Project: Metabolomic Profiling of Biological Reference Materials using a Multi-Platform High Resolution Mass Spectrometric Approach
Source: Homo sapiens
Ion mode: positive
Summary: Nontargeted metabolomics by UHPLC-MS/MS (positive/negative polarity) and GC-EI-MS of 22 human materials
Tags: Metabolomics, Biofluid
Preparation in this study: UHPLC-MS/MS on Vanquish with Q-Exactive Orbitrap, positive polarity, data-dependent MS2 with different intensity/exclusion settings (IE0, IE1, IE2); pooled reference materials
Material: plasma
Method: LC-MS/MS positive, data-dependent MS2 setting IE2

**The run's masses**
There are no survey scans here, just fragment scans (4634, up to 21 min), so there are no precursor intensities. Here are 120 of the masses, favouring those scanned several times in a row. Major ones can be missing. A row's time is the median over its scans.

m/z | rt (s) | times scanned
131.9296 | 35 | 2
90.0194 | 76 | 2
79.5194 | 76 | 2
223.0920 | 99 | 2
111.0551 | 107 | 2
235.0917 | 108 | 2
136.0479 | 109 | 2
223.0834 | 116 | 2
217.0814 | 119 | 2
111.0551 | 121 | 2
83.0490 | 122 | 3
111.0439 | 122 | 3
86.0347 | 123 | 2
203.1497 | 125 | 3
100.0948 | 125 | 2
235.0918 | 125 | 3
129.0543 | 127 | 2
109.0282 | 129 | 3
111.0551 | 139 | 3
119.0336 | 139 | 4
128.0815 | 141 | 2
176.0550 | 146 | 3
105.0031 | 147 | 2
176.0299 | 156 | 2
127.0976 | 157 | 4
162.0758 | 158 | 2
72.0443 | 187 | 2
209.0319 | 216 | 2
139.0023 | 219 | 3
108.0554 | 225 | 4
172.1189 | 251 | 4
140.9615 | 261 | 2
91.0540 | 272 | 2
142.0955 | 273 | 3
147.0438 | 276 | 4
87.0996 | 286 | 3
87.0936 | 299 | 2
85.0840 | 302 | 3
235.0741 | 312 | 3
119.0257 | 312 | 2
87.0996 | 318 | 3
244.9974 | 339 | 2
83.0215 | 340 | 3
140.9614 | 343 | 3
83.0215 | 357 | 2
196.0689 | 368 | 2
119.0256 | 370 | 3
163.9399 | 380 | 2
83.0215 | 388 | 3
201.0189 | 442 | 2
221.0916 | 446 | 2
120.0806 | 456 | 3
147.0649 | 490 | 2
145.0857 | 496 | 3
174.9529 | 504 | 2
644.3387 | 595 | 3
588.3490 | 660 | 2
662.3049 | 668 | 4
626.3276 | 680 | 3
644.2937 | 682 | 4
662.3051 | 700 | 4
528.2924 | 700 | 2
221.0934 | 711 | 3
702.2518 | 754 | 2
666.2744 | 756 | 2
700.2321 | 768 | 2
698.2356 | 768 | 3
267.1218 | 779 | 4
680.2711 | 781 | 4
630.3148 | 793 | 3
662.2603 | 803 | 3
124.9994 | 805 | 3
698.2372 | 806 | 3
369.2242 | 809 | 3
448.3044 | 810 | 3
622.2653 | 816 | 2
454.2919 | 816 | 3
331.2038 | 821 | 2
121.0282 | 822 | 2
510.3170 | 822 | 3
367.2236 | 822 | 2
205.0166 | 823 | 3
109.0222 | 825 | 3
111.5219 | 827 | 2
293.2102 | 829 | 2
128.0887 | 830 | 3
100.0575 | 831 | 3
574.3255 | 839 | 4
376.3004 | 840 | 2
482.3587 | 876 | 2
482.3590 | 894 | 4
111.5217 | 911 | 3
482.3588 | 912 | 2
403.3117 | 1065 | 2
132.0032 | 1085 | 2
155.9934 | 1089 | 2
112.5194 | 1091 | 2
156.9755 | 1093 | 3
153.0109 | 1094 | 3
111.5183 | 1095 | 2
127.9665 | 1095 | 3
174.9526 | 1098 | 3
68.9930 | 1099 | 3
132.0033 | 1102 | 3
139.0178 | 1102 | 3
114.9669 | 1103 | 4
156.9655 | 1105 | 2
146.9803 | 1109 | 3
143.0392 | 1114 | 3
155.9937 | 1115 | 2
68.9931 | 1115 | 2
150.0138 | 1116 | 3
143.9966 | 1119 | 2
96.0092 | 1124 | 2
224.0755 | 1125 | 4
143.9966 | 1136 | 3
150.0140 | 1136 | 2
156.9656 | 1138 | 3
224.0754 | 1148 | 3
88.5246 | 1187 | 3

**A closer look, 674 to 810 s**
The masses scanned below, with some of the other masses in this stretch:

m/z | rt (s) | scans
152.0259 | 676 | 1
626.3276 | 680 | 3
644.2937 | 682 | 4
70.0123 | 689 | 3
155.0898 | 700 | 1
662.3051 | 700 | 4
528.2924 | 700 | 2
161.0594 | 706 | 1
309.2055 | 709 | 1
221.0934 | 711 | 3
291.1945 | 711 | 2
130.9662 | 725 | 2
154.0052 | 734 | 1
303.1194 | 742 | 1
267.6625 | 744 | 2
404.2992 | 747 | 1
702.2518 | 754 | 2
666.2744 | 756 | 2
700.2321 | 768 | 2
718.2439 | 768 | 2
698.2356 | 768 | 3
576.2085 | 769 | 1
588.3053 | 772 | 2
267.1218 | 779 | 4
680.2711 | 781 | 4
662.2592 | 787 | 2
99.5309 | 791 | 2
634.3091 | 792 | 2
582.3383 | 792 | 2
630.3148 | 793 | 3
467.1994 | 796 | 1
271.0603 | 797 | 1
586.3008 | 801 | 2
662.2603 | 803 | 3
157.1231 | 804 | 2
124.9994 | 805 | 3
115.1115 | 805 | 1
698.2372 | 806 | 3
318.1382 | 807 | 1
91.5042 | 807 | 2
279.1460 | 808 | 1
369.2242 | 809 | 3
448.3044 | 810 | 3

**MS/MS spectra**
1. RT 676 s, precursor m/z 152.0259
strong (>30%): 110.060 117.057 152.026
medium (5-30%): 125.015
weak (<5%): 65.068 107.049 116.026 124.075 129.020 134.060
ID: Ion formula C8H7ClN+; adduct and structure open.
Peaks: m/z 152.026 C8H7ClN+ precursor; m/z 125.015 C7H6Cl+ loss of HCN; m/z 117.057 C8H7N+•
Chance of each structure for C8H6ClN [M+H]+: 6-chloro-1H-indole, Clc1ccc2cc[nH]c2c1, p=0.06; 5-chloro-1H-indole, Clc1ccc2[nH]ccc2c1, p=0.05; not listed, p=0.89

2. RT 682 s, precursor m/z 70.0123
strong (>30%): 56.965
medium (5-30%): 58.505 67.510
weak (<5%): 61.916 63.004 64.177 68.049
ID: Likely inorganic or metal-containing ion.

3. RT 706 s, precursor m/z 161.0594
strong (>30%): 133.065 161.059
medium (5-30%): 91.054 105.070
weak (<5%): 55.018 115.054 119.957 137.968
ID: Ion formula C10H9O2+; adduct and structure open.
Peaks: m/z 161.059 C10H9O2+ precursor; m/z 133.065 C9H9O+ loss of CO; m/z 115.054 C9H7+ loss of CH2O2; m/z 105.070 C8H9+ loss of C2O2; m/z 91.054 C7H7+ loss of C3H2O2

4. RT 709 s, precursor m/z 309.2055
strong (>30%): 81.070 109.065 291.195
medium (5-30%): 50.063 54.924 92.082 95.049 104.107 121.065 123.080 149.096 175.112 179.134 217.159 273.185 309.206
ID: Ion formula C18H29O4+; adduct and structure open.
Peaks: m/z 309.206 C18H29O4+ precursor; m/z 291.195 C18H27O3+ loss of H2O; m/z 273.185 C18H25O2+ loss of 2 H2O; m/z 217.159 C15H21O+ loss of C3H8O3; m/z 175.112 C12H15O+; m/z 149.096 C10H13O+; m/z 123.080 C8H11O+; m/z 121.065 C8H9O+; m/z 109.065 C7H9O+; m/z 95.049 C6H7O+; m/z 81.070 C6H9+

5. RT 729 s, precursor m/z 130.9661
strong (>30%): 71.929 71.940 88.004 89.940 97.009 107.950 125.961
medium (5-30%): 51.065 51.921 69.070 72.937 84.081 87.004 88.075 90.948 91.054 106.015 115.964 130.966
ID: Likely inorganic or metal-containing ion.

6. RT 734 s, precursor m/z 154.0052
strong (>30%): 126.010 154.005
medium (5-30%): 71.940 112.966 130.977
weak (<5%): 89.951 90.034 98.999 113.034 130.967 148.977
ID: Ion formula C7H5ClNO+; adduct and structure open.
Peaks: m/z 154.005 C7H5ClNO+ precursor; m/z 126.010 C6H5ClN+ loss of CO; m/z 112.966 C4ClNO+•; m/z 98.999 C5H4Cl+ loss of C2HNO
Chance of each structure for C7H6ClNO2 [M+H-H2O]+: 2-amino-5-chlorobenzoic acid, Nc1ccc(Cl)cc1C(=O)O, p=0.13; 2-Amino-4-chlorobenzoic acid, Nc1cc(Cl)ccc1C(=O)O, p=0.05; 2-Amino-3-chlorobenzoic acid, Nc1c(Cl)cccc1C(=O)O, p=0.03; not listed, p=0.79

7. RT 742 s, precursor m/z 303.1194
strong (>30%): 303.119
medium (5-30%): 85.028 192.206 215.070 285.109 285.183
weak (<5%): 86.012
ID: Ion formula C15H20NaO5+; adduct and structure open.
Peaks: m/z 303.119 C15H20NaO5+ precursor; m/z 285.109 C15H18NaO4+ loss of H2O; m/z 215.070 C13H11O3+; m/z 85.028 C4H5O2+

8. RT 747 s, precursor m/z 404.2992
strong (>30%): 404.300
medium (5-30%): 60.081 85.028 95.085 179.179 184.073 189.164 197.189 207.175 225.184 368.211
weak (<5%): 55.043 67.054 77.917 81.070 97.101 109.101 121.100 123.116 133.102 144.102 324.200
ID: Fragments are those of a acylcarnitine. Mass fits CAR 14:0;O2, C21H41NO6, as [M+H]+.
Peaks: m/z 404.300 C21H42NO6+ precursor; m/z 225.184 C14H25O2+; m/z 207.175 C14H23O+; m/z 197.189 C13H25O+; m/z 189.164 C14H21+; m/z 179.179 C13H23+; m/z 144.102 C7H14NO2+; m/z 133.102 C10H13+; m/z 123.116 C9H15+; m/z 121.100 C9H13+; m/z 109.101 C8H13+; m/z 97.101 C7H13+; m/z 95.085 C7H11+; m/z 85.028 C4H5O2+; m/z 81.070 C6H9+; m/z 67.054 C5H7+; m/z 60.081 C3H10N+

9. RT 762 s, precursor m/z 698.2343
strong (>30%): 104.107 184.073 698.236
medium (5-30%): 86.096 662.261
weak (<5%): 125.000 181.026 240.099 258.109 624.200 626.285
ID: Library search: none. No formula scored well. Fragments with one fitting formula: 104.107 C5H14NO+, 86.096 C5H12N+. Commonly read as 104.107 (choline), though other structures fit.

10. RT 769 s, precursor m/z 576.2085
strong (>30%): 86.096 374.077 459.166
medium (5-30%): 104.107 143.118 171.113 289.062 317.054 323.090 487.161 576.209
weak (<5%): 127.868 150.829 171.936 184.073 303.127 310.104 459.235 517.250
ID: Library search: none. No formula scored well. Fragments with one fitting formula: 143.118 C7H15N2O+, 104.107 C5H14NO+, 86.096 C5H12N+.

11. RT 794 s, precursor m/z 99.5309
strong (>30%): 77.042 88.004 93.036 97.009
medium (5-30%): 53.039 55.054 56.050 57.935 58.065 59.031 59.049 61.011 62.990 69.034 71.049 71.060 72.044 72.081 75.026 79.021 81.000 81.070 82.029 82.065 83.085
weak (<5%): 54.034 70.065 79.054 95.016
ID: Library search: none. No formula scored well.

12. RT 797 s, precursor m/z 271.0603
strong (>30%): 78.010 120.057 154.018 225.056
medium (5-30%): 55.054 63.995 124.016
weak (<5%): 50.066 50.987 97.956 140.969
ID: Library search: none. No formula scored well. Precursor loses CH2O2 to 225.056. Fragments with one fitting formula: 55.054 C4H7+.

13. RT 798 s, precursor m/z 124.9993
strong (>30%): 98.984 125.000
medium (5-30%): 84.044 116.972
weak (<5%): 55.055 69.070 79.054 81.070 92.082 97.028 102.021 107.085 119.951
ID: Ion formula C2H6O4P+; adduct and structure open. May be an in-source fragment.
Peaks: m/z 125.000 C2H6O4P+ precursor; m/z 98.984 H4O4P+ loss of C2H2

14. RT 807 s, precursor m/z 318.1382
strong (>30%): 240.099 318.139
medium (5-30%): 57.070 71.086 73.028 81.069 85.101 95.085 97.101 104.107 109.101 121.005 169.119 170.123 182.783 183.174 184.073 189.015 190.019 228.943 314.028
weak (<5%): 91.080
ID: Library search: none. No formula scored well. Fragments with one fitting formula: 109.101 C8H13+, 104.107 C5H14NO+, 97.101 C7H13+, 95.085 C7H11+, 85.101 C6H13+, 81.069 C6H9+, 73.028 C3H5O2+, 71.086 C5H11+, 57.070 C4H9+. Commonly read as 104.107 (choline), though other structures fit.

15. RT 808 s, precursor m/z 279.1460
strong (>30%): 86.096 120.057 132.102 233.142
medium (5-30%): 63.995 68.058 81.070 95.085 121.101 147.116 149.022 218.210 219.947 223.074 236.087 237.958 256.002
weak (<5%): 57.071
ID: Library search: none. Ranked ion formulas (unconfirmed): C12H24ClN2O3+, score 0.13. Precursor loses CH2O2 to 233.142. Fragments with one fitting formula: 147.116 C11H15+, 132.102 C6H14NO2+, 121.101 C9H13+, 95.085 C7H11+, 86.096 C5H12N+, 81.070 C6H9+. Commonly read as 86.096 (leucine or isoleucine immonium), though other structures fit.

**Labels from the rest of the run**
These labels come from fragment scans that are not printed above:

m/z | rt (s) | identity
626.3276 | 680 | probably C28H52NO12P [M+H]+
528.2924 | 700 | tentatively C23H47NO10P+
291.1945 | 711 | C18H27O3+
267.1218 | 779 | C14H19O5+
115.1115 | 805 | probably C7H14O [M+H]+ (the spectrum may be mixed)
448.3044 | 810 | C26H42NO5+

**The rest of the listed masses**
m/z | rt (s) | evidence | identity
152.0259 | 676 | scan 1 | C8H7ClN+
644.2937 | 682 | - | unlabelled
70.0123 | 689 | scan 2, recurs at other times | probably an inorganic or metal-containing ion (perhaps background, or a peak's tail)
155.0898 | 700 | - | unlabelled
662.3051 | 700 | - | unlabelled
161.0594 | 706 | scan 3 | C10H9O2+
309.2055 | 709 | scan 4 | C18H29O4+
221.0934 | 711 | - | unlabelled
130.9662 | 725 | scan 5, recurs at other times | probably an inorganic or metal-containing ion (perhaps background, or a peak's tail)
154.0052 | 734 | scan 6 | C7H5ClNO+
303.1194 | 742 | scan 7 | C15H20NaO5+
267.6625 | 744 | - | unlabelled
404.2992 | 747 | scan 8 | CAR 14:0;O2, C21H41NO6 [M+H]+
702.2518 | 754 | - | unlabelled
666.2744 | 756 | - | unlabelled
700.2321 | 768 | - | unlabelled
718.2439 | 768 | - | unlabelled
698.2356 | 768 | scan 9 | unlabelled
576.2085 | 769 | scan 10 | unlabelled
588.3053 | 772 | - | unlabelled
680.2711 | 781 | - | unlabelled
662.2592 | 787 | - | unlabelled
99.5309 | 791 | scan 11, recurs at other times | unlabelled (perhaps background, or a peak's tail)
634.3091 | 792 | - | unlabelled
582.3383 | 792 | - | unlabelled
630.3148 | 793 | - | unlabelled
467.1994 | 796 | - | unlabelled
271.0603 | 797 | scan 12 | unlabelled
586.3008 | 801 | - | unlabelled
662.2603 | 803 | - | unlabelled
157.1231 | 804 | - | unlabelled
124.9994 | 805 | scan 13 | probably C2H6O4P+
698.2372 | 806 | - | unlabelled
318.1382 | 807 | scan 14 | unlabelled
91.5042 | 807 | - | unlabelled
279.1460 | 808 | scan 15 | unlabelled
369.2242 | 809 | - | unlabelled